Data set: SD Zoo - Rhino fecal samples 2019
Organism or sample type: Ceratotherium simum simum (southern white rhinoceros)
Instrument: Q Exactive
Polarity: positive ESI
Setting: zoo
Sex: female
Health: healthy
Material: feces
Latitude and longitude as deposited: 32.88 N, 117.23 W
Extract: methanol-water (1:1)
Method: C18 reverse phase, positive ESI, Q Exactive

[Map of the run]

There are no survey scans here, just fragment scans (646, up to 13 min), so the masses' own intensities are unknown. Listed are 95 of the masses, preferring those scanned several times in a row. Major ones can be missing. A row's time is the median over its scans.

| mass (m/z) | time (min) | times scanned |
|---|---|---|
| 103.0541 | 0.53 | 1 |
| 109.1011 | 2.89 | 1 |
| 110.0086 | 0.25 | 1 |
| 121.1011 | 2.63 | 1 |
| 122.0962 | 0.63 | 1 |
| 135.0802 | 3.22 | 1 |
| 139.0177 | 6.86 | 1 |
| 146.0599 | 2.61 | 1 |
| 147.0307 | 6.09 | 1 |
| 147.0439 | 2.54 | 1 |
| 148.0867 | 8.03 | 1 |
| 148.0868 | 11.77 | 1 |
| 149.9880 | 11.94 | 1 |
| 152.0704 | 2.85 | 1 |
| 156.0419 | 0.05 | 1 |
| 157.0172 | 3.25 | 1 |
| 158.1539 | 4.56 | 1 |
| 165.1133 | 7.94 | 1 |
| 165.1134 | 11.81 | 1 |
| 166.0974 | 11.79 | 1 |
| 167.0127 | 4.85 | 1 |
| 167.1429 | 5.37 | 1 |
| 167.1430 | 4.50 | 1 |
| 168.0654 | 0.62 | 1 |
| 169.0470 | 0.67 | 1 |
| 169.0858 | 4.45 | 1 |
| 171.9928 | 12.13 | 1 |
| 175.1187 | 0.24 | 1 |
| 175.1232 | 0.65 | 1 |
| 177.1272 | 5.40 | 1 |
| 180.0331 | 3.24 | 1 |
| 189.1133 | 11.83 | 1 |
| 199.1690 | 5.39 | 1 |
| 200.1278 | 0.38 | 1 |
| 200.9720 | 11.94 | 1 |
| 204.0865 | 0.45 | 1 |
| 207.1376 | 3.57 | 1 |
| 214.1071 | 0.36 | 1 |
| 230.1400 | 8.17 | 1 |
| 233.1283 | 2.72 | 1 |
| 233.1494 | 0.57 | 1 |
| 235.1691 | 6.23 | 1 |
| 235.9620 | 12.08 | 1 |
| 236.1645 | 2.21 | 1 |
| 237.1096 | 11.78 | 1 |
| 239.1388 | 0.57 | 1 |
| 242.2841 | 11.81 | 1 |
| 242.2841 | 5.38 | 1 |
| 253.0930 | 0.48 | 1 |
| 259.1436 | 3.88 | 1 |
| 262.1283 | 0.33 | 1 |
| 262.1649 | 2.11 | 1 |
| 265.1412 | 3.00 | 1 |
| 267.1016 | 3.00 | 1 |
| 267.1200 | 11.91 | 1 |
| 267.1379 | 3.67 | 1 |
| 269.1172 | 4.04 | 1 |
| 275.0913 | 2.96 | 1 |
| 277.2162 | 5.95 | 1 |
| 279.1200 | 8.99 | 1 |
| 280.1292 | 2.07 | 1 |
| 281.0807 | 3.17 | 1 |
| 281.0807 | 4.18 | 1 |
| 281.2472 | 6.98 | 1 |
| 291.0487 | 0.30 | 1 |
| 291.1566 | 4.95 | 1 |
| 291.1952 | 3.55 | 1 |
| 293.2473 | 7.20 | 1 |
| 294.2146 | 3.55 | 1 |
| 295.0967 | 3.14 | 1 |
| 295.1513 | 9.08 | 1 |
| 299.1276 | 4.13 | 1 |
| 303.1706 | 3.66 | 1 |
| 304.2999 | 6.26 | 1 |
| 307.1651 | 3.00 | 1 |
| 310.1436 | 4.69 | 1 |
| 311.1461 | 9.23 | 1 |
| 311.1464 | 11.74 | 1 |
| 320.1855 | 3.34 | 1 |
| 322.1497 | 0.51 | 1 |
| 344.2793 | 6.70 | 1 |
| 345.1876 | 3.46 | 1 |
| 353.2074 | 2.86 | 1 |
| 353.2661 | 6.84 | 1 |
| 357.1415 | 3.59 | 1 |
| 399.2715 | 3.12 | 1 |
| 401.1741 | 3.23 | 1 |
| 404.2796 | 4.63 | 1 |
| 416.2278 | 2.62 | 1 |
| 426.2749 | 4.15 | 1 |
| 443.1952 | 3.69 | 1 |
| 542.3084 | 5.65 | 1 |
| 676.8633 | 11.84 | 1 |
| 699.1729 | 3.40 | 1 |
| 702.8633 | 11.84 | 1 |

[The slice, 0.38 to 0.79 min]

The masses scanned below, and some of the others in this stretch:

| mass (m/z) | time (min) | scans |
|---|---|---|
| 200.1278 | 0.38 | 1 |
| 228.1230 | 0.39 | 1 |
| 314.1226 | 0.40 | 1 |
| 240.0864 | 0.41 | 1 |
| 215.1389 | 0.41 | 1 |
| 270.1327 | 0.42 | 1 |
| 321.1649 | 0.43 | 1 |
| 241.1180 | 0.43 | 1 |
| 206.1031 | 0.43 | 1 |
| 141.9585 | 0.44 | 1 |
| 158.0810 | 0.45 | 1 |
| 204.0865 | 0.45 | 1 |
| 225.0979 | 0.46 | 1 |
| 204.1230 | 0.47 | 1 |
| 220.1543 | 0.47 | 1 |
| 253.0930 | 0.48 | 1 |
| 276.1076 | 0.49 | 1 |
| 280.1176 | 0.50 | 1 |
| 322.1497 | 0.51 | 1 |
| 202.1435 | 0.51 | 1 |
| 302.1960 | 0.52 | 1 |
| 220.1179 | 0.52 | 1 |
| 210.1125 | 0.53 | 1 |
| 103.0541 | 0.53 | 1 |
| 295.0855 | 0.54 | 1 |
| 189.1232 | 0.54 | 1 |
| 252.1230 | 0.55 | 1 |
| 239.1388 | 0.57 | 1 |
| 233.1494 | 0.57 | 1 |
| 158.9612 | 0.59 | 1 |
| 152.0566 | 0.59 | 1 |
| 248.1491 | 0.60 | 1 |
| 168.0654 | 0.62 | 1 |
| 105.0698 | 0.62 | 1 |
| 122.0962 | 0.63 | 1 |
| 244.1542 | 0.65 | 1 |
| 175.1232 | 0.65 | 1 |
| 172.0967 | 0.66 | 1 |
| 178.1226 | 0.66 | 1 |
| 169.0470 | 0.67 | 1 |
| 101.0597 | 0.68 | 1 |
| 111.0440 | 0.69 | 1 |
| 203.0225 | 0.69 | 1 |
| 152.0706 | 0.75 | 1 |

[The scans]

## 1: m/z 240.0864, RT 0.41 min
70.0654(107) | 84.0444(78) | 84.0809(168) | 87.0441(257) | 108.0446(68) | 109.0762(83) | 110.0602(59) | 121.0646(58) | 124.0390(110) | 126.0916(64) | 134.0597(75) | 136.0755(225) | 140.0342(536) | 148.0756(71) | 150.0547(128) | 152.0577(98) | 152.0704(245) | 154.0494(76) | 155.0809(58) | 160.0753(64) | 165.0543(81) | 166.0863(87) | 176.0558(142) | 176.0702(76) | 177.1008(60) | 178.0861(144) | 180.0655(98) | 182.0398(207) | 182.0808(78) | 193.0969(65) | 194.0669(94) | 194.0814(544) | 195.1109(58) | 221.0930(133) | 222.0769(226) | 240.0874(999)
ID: Likely formula C11H13NO5 ([M+H]+, ion C11H14NO5+).
Chance of each structure for C11H13NO5 [M+H]+:
  O=C(CO)NC(Cc1ccc(O)cc1)C(=O)O: 0.13
  CC(=O)NC(Cc1ccc(O)c(O)c1)C(=O)O: 0.08
  none of these: 0.79
Annotated peaks:
  240.0874 C11H14NO5+ precursor
  222.0769 C11H12NO4+ (H2O lost)
  194.0814 C10H12NO3+ (CH2O2 lost)
  182.0808 C9H12NO3+ (C2H2O2 lost)
  180.0655 C9H10NO3+ (C2H4O2 lost)
  178.0861 C10H12NO2+ (CH2O3 lost)
  176.0702 C10H10NO2+ (CH2O2 + H2O lost)
  176.0558 C6H10NO5+ (C5H4 lost)
  166.0863 C9H12NO2+ (C2H2O3 lost)
  165.0543 C9H9O3+ (C2H5NO2 lost)
  160.0753 C10H10NO+ (CH4O4 lost)
  154.0494 C7H8NO3+ (C4H6O2 lost)
  152.0704 C8H10NO2+ (C3H4O3 lost)
  150.0547 C8H8NO2+ (C3H6O3 lost)
  148.0756 C9H10NO+ (C2H4O4 lost)
  140.0342 C6H6NO3+ (C5H8O2 lost)
  136.0755 C8H10NO+ (C3H4O4 lost)
  134.0597 C8H8NO+ (C3H6O4 lost)
  126.0916 C7H12NO+ (C4H2O4 lost)
  124.0390 C6H6NO2+ (C5H8O3 lost)
  121.0646 C8H9O+ (C3H5NO4 lost)
  110.0602 C6H8NO+ (C5H6O4 lost)
  108.0446 C6H6NO+ (C5H8O4 lost)
  87.0441 C4H7O2+ (C7H7NO3 lost)
  84.0809 C5H10N+ (C6H4O5 lost)
  84.0444 C4H6NO+ (C7H8O4 lost)
  70.0654 C4H8N+ (C7H6O5 lost)

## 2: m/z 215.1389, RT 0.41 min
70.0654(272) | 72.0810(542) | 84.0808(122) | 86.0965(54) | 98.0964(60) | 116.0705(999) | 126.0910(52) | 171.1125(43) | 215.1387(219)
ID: Level 3: C10H18N2O3 | [M+H]+ | Valylproline or isomer | CC(C)C(N)C(=O)N1CCCC1C(=O)O.
Annotated peaks:
  215.1387 C10H19N2O3+ precursor
  116.0705 C5H10NO2+ (C5H9NO lost)
  86.0965 C5H12N+ (C5H7NO3 lost)
  84.0808 C5H10N+ (C5H9NO3 lost)
  72.0810 C4H10N+ (C6H9NO3 lost)
  70.0654 C4H8N+ (C6H11NO3 lost)

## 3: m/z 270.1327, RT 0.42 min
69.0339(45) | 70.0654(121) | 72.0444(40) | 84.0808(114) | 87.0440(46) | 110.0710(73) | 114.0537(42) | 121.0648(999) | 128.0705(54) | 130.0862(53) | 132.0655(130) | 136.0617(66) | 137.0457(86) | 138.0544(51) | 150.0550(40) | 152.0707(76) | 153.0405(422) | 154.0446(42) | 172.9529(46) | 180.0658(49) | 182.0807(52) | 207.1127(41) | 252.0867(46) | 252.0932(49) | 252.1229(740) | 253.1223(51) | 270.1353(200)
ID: Likely formula C13H19NO5 ([M+H]+, ion C13H20NO5+).
Annotated peaks:
  270.1353 C13H20NO5+ precursor
  252.1229 C13H18NO4+ (H2O lost)
  182.0807 C9H12NO3+ (C4H8O2 lost)
  180.0658 C9H10NO3+ (C4H10O2 lost)
  152.0707 C8H10NO2+ (C5H10O3 lost)
  150.0550 C8H8NO2+ (C5H12O3 lost)
  138.0544 C7H8NO2+ (C6H12O3 lost)
  132.0655 C5H10NO3+ (C8H10O2 lost)
  130.0862 C6H12NO2+ (C7H8O3 lost)
  128.0705 C6H10NO2+ (C7H10O3 lost)
  121.0648 C8H9O+ (C5H11NO4 lost)
  87.0440 C4H7O2+ (C9H13NO3 lost)
  84.0808 C5H10N+ (C8H10O5 lost)
  72.0444 C3H6NO+ (C10H14O4 lost)
  70.0654 C4H8N+
  69.0339 C4H5O+

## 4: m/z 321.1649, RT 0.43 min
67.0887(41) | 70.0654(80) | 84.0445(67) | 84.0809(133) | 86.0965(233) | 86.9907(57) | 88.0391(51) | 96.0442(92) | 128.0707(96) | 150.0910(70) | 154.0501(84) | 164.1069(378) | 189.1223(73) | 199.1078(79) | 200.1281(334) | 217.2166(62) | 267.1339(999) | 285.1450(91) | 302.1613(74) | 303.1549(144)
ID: Likely formula C13H24N2O7 ([M+H]+, ion C13H25N2O7+).
Annotated peaks:
  303.1549 C13H23N2O6+ (H2O lost)
  285.1450 C13H21N2O5+ (2 H2O lost)
  267.1339 C13H19N2O4+ (3 H2O lost)
  200.1281 C10H18NO3+ (C3H7NO4 lost)
  199.1078 C9H15N2O3+ (C4H10O4 lost)
  189.1223 C8H17N2O3+ (C5H8O4 lost)
  164.1069 C10H14NO+
  154.0501 C7H8NO3+
  150.0910 C9H12NO+
  128.0707 C6H10NO2+ (C7H15NO5 lost)
  96.0442 C5H6NO+
  88.0391 C3H6NO2+
  86.0965 C5H12N+
  84.0809 C5H10N+
  84.0445 C4H6NO+
  70.0654 C4H8N+

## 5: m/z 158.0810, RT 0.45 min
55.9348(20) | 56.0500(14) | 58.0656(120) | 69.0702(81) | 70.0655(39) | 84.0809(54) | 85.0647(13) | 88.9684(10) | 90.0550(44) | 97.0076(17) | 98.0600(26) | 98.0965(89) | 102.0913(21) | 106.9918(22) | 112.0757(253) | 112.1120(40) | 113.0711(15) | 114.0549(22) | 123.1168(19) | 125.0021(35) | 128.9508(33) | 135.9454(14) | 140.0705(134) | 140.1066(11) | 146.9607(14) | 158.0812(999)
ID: The ion is C7H12NO3+.
Annotated peaks:
  158.0812 C7H12NO3+ precursor
  140.0705 C7H10NO2+ (H2O lost)
  114.0549 C5H8NO2+ (C2H4O lost)
  112.0757 C6H10NO+ (CH2O2 lost)
  102.0913 C5H12NO+ (C2O2 lost)
  98.0600 C5H8NO+ (C2H4O2 lost)
  90.0550 C3H8NO2+ (C4H4O lost)
  85.0647 C5H9O+ (C2H3NO2 lost)
  84.0809 C5H10N+ (C2H2O3 lost)
  70.0655 C4H8N+ (C3H4O3 lost)
  69.0702 C5H9+ (C2H3NO3 lost)
  58.0656 C3H8N+ (C4H4O3 lost)
  56.0500 C3H6N+ (C4H6O3 lost)

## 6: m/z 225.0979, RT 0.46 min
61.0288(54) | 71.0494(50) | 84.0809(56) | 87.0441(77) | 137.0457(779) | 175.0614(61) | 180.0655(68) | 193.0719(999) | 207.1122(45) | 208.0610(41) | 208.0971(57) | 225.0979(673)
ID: Likely formula C9H12N4O3 ([M+H]+, ion C9H13N4O3+).
Annotated peaks:
  225.0979 C9H13N4O3+ precursor
  193.0719 C8H9N4O2+ (CH4O lost)
  175.0614 C8H7N4O+
  137.0457 C5H5N4O+ (C4H8O2 lost)
  87.0441 C4H7O2+ (C5H6N4O lost)
  84.0809 C5H10N+ (C4H3N3O3 lost)
  71.0494 C4H7O+ (C5H6N4O2 lost)
  61.0288 C2H5O2+ (C7H8N4O lost)

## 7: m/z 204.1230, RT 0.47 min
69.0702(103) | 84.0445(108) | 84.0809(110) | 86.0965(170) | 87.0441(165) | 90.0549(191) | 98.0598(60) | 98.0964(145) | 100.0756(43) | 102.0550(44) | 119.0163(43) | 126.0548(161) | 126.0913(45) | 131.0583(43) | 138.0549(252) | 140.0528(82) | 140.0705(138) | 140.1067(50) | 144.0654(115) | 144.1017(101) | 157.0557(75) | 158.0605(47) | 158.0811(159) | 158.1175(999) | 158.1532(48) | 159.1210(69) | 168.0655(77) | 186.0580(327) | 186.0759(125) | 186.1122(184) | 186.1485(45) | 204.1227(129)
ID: The ion is C9H18NO4+.
Annotated peaks:
  204.1227 C9H18NO4+ precursor
  186.1122 C9H16NO3+ (H2O lost)
  158.1175 C8H16NO2+ (CH2O2 lost)
  158.0811 C7H12NO3+ (C2H6O lost)
  144.1017 C7H14NO2+ (C2H4O2 lost)
  144.0654 C6H10NO3+ (C3H8O lost)
  140.1067 C8H14NO+ (CH2O2 + H2O lost)
  140.0705 C7H10NO2+
  138.0549 C7H8NO2+
  126.0913 C7H12NO+ (C2H6O3 lost)
  126.0548 C6H8NO2+
  102.0550 C4H8NO2+ (C5H10O2 lost)
  100.0756 C5H10NO+ (C4H8O3 lost)
  98.0964 C6H12N+ (C3H6O4 lost)
  98.0598 C5H8NO+ (C4H10O3 lost)
  90.0549 C3H8NO2+ (C6H10O2 lost)
  87.0441 C4H7O2+ (C5H11NO2 lost)
  86.0965 C5H12N+ (C4H6O4 lost)
  84.0809 C5H10N+ (C4H8O4 lost)
  84.0445 C4H6NO+ (C5H12O3 lost)
  69.0702 C5H9+ (C4H9NO4 lost)

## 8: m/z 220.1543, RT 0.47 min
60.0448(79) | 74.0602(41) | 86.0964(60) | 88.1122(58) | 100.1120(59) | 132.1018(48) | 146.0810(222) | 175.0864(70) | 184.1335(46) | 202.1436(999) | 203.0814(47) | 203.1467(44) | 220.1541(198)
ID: Likely formula C10H21NO4 ([M+H]+, ion C10H22NO4+).
Annotated peaks:
  220.1541 C10H22NO4+ precursor
  202.1436 C10H20NO3+ (H2O lost)
  184.1335 C10H18NO2+ (2 H2O lost)
  146.0810 C6H12NO3+ (C4H10O lost)
  132.1018 C6H14NO2+ (C4H8O2 lost)
  100.1120 C6H14N+ (C4H8O4 lost)
  88.1122 C5H14N+ (C5H8O4 lost)
  86.0964 C5H12N+ (C5H10O4 lost)
  74.0602 C3H8NO+ (C7H14O3 lost)
  60.0448 C2H6NO+ (C8H16O3 lost)

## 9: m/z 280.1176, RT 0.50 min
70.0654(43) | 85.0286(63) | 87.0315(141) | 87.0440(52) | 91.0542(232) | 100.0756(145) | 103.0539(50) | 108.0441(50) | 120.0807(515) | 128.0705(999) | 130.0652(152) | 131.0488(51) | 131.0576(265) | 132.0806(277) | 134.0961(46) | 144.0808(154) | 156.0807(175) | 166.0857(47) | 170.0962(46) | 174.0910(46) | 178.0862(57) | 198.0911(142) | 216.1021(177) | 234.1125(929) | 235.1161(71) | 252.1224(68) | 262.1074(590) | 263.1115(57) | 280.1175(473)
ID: The ion is C14H18NO5+. Likely class: Carboxylic acids and derivatives.
Chance of each structure for C14H19NO6 [M+H-H2O]+:
  O=C(O)C(Cc1ccccc1)NCC(=O)C(O)C(O)CO: 0.27
  O=C(O)C(Cc1ccccc1)NCC1(O)OCC(O)C1O: 0.11
  none of these: 0.62
Annotated peaks:
  280.1175 C14H18NO5+ precursor
  262.1074 C14H16NO4+ (H2O lost)
  252.1224 C13H18NO4+ (CO lost)
  234.1125 C13H16NO3+ (CH2O2 lost)
  216.1021 C13H14NO2+ (CH2O2 + H2O lost)
  198.0911 C13H12NO+
  178.0862 C10H12NO2+ (C4H6O3 lost)
  174.0910 C11H12NO+ (C3H6O4 lost)
  170.0962 C12H12N+ (C2H6O5 lost)
  166.0857 C9H12NO2+ (C5H6O3 lost)
  156.0807 C11H10N+ (C3H8O5 lost)
  144.0808 C10H10N+ (C4H8O5 lost)
  134.0961 C9H12N+ (C5H6O5 lost)
  132.0806 C9H10N+ (C5H8O5 lost)
  131.0488 C9H7O+ (C5H11NO4 lost)
  130.0652 C9H8N+ (C5H10O5 lost)
  128.0705 C6H10NO2+ (C8H8O3 lost)
  120.0807 C8H10N+ (C6H8O5 lost)
  108.0441 C6H6NO+ (C8H12O4 lost)
  103.0539 C8H7+ (C6H11NO5 lost)
  100.0756 C5H10NO+ (C9H8O4 lost)
  91.0542 C7H7+ (C7H11NO5 lost)
  87.0440 C4H7O2+ (C10H11NO3 lost)
  85.0286 C4H5O2+ (C10H13NO3 lost)
  70.0654 C4H8N+

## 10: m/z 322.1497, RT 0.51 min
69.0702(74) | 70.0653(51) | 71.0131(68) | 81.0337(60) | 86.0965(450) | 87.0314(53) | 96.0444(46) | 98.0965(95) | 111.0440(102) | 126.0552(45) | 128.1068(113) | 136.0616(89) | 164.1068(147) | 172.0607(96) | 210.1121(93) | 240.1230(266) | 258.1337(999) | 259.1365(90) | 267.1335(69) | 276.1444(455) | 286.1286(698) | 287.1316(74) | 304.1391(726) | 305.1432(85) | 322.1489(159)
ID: Likely formula C13H23NO8 ([M+H]+, ion C13H24NO8+). Likely class: Carboxylic acids and derivatives.
Annotated peaks:
  322.1489 C13H24NO8+ precursor
  304.1391 C13H22NO7+ (H2O lost)
  286.1286 C13H20NO6+ (2 H2O lost)
  276.1444 C12H22NO6+ (CH2O2 lost)
  258.1337 C12H20NO5+ (CH2O2 + H2O lost)
  240.1230 C12H18NO4+
  210.1121 C11H16NO3+
  172.0607 C7H10NO4+ (C6H14O4 lost)
  164.1068 C10H14NO+
  128.1068 C7H14NO+ (C6H10O7 lost)
  126.0552 C6H8NO2+ (C7H16O6 lost)
  111.0440 C6H7O2+
  98.0965 C6H12N+
  96.0444 C5H6NO+
  86.0965 C5H12N+
  81.0337 C5H5O+
  71.0131 C3H3O2+
  70.0653 C4H8N+
  69.0702 C5H9+

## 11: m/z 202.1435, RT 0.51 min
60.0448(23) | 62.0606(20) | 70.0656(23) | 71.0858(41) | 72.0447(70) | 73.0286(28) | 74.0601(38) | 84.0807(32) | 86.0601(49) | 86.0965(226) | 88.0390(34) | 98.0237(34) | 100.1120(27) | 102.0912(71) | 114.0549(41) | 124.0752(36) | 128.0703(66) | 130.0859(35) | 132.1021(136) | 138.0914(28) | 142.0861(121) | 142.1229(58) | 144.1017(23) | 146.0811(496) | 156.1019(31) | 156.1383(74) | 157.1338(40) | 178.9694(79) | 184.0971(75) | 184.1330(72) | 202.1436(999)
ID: Appears at about the same time as scan 8, and together they fit one molecule, C10H21NO4, as [M+H]+ there and [M+H-H2O]+ here. That would make the ion C10H20NO3+.
Annotated peaks:
  202.1436 C10H20NO3+ precursor
  184.1330 C10H18NO2+ (H2O lost)
  156.1383 C9H18NO+ (CH2O2 lost)
  156.1019 C8H14NO2+ (C2H6O lost)
  146.0811 C6H12NO3+ (C4H8 lost)
  144.1017 C7H14NO2+ (C3H6O lost)
  142.1229 C8H16NO+ (C2H4O2 lost)
  142.0861 C7H12NO2+ (C3H8O lost)
  138.0914 C8H12NO+
  132.1021 C6H14NO2+ (C4H6O lost)
  130.0859 C6H12NO2+ (C4H8O lost)
  128.0703 C6H10NO2+ (C4H10O lost)
  124.0752 C7H10NO+
  114.0549 C5H8NO2+ (C5H12O lost)
  102.0912 C5H12NO+ (C5H8O2 lost)
  100.1120 C6H14N+ (C4H6O3 lost)
  98.0237 C4H4NO2+
  88.0390 C3H6NO2+ (C7H14O lost)
  86.0965 C5H12N+ (C5H8O3 lost)
  86.0601 C4H8NO+ (C6H12O2 lost)
  84.0807 C5H10N+ (C5H10O3 lost)
  74.0601 C3H8NO+ (C7H12O2 lost)
  73.0286 C3H5O2+ (C7H15NO lost)
  72.0447 C3H6NO+ (C7H14O2 lost)
  71.0858 C5H11+ (C5H9NO3 lost)
  70.0656 C4H8N+ (C6H12O3 lost)
  62.0606 C2H8NO+ (C8H12O2 lost)
  60.0448 C2H6NO+ (C8H14O2 lost)

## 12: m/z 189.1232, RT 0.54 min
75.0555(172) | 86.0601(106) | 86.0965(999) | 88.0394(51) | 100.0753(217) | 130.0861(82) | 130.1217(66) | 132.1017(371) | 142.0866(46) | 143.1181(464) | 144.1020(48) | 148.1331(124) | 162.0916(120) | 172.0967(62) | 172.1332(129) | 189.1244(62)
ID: Likely formula C8H16N2O3 ([M+H]+, ion C8H17N2O3+).
Chance of each structure for C8H16N2O3 [M+H]+:
  Gly-Ile, CCC(C)C(NC(=O)CN)C(=O)O: 0.17
  Gly-Leu, CC(C)CC(NC(=O)CN)C(=O)O: 0.09
  none of these: 0.74
Annotated peaks:
  189.1244 C8H17N2O3+ precursor
  172.0967 C8H14NO3+ (NH3 lost)
  144.1020 C7H14NO2+ (CH3NO lost)
  143.1181 C7H15N2O+ (CH2O2 lost)
  142.0866 C7H12NO2+ (CH5NO lost)
  132.1017 C6H14NO2+ (C2H3NO lost)
  130.1217 C7H16NO+ (CHNO2 lost)
  130.0861 C6H12NO2+ (C2H5NO lost)
  100.0753 C5H10NO+ (C3H7NO2 lost)
  88.0394 C3H6NO2+ (C5H11NO lost)
  86.0965 C5H12N+ (C3H5NO3 lost)
  86.0601 C4H8NO+ (C4H9NO2 lost)
  75.0555 C2H7N2O+ (C6H10O2 lost)

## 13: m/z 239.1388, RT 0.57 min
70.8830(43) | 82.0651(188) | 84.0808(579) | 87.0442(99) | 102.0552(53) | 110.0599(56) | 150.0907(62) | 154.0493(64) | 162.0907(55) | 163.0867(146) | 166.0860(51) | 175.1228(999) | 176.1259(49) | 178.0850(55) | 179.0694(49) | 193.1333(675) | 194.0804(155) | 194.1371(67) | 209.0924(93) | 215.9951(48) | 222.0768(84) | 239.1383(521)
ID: Tentative composition C12H19N2O3+.
Annotated peaks:
  239.1383 C12H19N2O3+ precursor
  209.0924 C10H13N2O3+ (C2H6 lost)
  194.0804 C10H12NO3+ (C2H7N lost)
  193.1333 C11H17N2O+ (CH2O2 lost)
  179.0694 C10H11O3+ (C2H8N2 lost)
  175.1228 C11H15N2+ (CH2O2 + H2O lost)
  166.0860 C9H12NO2+ (C3H7NO lost)
  163.0867 C9H11N2O+ (C3H8O2 lost)
  162.0907 C10H12NO+ (C2H7NO2 lost)
  154.0493 C7H8NO3+ (C5H11N lost)
  150.0907 C9H12NO+ (C3H7NO2 lost)
  110.0599 C6H8NO+ (C6H11NO2 lost)
  102.0552 C4H8NO2+ (C8H11NO lost)
  87.0442 C4H7O2+ (C8H12N2O lost)
  84.0808 C5H10N+ (C7H9NO3 lost)
  82.0651 C5H8N+ (C7H11NO3 lost)

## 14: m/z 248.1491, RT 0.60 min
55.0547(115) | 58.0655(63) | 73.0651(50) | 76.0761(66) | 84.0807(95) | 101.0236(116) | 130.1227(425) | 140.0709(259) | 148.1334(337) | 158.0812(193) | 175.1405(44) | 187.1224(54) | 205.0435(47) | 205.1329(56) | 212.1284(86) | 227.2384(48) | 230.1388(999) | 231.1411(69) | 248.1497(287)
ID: Likely formula C11H21NO5 ([M+H]+, ion C11H22NO5+).
Chance of each structure for C11H21NO5 [M+H]+:
  O=C(O)CCC(=O)N(CCCO)CCCCO (in silico): 0.19
  none of these: 0.81
Annotated peaks:
  248.1497 C11H22NO5+ precursor
  230.1388 C11H20NO4+ (H2O lost)
  212.1284 C11H18NO3+ (2 H2O lost)
  158.0812 C7H12NO3+ (C4H10O2 lost)
  148.1334 C7H18NO2+ (C4H4O3 lost)
  130.1227 C7H16NO+ (C4H6O4 lost)
  101.0236 C4H5O3+ (C7H17NO2 lost)
  84.0807 C5H10N+ (C6H12O5 lost)
  76.0761 C3H10NO+ (C8H12O4 lost)
  73.0651 C4H9O+ (C7H13NO4 lost)
  58.0655 C3H8N+ (C8H14O5 lost)
  55.0547 C4H7+ (C7H15NO5 lost)

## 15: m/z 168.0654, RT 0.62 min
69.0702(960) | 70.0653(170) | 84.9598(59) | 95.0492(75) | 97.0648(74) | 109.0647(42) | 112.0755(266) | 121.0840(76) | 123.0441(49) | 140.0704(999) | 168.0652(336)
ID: The ion is C8H10NO3+.
Annotated peaks:
  168.0652 C8H10NO3+ precursor
  140.0704 C7H10NO2+ (CO lost)
  123.0441 C7H7O2+ (CH3NO lost)
  112.0755 C6H10NO+ (C2O2 lost)
  109.0647 C7H9O+ (CHNO2 lost)
  97.0648 C6H9O+ (C2HNO2 lost)
  95.0492 C6H7O+ (C2H3NO2 lost)
  70.0653 C4H8N+ (C4H2O3 lost)
  69.0702 C5H9+ (C3HNO3 lost)

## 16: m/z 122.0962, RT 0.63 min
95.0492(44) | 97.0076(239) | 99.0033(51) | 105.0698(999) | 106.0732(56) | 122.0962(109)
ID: The ion is C8H12N+.
Annotated peaks:
  122.0962 C8H12N+ precursor
  105.0698 C8H9+ (NH3 lost)

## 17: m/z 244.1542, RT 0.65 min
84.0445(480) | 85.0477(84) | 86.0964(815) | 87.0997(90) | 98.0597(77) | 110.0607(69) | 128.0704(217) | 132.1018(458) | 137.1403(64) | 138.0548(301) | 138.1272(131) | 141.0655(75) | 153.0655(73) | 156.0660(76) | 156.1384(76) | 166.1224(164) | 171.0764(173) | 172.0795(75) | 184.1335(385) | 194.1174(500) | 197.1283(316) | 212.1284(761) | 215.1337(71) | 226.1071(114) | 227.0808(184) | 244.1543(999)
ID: The ion is C12H22NO4+.
Annotated peaks:
  244.1543 C12H22NO4+ precursor
  212.1284 C11H18NO3+ (CH4O lost)
  194.1174 C11H16NO2+
  184.1335 C10H18NO2+ (C2H4O2 lost)
  166.1224 C10H16NO+ (C2H6O3 lost)
  156.1384 C9H18NO+ (C3H4O3 lost)
  156.0660 C7H10NO3+ (C5H12O lost)
  138.1272 C9H16N+ (C3H6O4 lost)
  132.1018 C6H14NO2+ (C6H8O2 lost)
  128.0704 C6H10NO2+ (C6H12O2 lost)
  110.0607 C6H8NO+ (C6H14O3 lost)
  98.0597 C5H8NO+ (C7H14O3 lost)
  86.0964 C5H12N+ (C7H10O4 lost)
  84.0445 C4H6NO+ (C8H16O3 lost)

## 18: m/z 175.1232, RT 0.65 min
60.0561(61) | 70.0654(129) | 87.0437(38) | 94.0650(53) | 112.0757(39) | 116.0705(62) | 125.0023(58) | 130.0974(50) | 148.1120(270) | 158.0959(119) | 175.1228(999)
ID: The ion is C11H15N2+.
Annotated peaks:
  175.1228 C11H15N2+ precursor
  158.0959 C11H12N+ (NH3 lost)
  148.1120 C10H14N+ (HCN lost)
  94.0650 C6H8N+ (C5H7N lost)
  70.0654 C4H8N+ (C7H7N lost)

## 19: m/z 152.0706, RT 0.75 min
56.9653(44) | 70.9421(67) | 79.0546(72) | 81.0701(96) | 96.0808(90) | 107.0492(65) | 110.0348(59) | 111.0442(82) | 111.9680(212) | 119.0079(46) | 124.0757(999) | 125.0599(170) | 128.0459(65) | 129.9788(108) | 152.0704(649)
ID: The ion is C8H10NO2+.
Chance of each structure for C8H9NO2 [M+H]+:
  4,5,6,7-tetrahydroisoindole-1,3-dione, O=C1NC(=O)C2=C1CCCC2: 0.19
  none of these: 0.81
Annotated peaks:
  152.0704 C8H10NO2+ precursor
  125.0599 C7H9O2+ (HCN lost)
  124.0757 C7H10NO+ (CO lost)
  111.0442 C6H7O2+ (C2H3N lost)
  107.0492 C7H7O+ (CH3NO lost)
  96.0808 C6H10N+ (C2O2 lost)
  81.0701 C6H9+ (C2HNO2 lost)
  79.0546 C6H7+ (C2H3NO2 lost)

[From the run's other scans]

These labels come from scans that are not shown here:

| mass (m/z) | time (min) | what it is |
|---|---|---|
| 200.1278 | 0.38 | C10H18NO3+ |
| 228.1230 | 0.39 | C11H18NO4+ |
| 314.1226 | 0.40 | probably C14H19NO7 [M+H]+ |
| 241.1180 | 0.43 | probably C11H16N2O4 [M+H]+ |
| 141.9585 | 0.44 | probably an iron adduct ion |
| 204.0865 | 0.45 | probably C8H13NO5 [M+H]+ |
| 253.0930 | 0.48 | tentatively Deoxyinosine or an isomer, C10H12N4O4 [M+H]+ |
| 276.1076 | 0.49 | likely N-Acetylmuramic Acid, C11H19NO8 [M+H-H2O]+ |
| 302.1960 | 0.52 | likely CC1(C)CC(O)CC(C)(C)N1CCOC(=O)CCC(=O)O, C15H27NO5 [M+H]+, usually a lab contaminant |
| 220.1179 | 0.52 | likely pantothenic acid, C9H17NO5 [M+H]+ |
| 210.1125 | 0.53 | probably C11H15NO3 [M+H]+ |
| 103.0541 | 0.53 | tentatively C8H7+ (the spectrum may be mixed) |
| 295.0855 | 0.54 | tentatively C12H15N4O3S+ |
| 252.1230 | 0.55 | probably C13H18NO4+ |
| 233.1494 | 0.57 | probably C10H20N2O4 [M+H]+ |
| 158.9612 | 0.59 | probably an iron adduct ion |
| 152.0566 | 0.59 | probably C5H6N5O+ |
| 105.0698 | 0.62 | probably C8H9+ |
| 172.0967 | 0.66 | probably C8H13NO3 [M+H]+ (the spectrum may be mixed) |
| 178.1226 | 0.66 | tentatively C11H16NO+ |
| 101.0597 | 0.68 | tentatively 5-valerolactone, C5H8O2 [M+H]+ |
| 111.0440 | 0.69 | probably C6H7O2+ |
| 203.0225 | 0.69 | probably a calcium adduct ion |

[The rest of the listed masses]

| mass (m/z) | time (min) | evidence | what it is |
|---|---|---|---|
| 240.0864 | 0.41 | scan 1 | probably C11H13NO5 [M+H]+ |
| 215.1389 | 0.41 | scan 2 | tentatively Valylproline or an isomer, C10H18N2O3 [M+H]+ |
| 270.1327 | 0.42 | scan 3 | probably C13H19NO5 [M+H]+ |
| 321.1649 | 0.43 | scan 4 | probably C13H24N2O7 [M+H]+ |
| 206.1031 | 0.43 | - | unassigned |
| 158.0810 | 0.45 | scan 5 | C7H12NO3+ |
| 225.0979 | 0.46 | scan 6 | probably C9H12N4O3 [M+H]+ |
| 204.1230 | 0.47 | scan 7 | C9H18NO4+ |
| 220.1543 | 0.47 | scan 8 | probably C10H21NO4 [M+H]+ |
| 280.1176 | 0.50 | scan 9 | C14H18NO5+ |
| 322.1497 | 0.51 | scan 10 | probably C13H23NO8 [M+H]+ |
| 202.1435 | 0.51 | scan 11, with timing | probably [M+H-H2O]+ of the molecule that gives 220.1543 (C10H21NO4) |
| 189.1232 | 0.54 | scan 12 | probably C8H16N2O3 [M+H]+ |
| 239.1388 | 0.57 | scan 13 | tentatively C12H19N2O3+ |
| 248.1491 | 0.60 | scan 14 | probably C11H21NO5 [M+H]+ |
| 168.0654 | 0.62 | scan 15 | C8H10NO3+ |
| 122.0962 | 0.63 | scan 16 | C8H12N+ |
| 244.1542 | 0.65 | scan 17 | C12H22NO4+ |
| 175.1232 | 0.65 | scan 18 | C11H15N2+ |
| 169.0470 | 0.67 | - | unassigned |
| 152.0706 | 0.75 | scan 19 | C8H10NO2+ |

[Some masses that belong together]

- At 0.47 min, 2 masses probably come from one molecule, C10H21NO4: 220.1543 [M+H]+ and 202.1435 [M+H-H2O]+.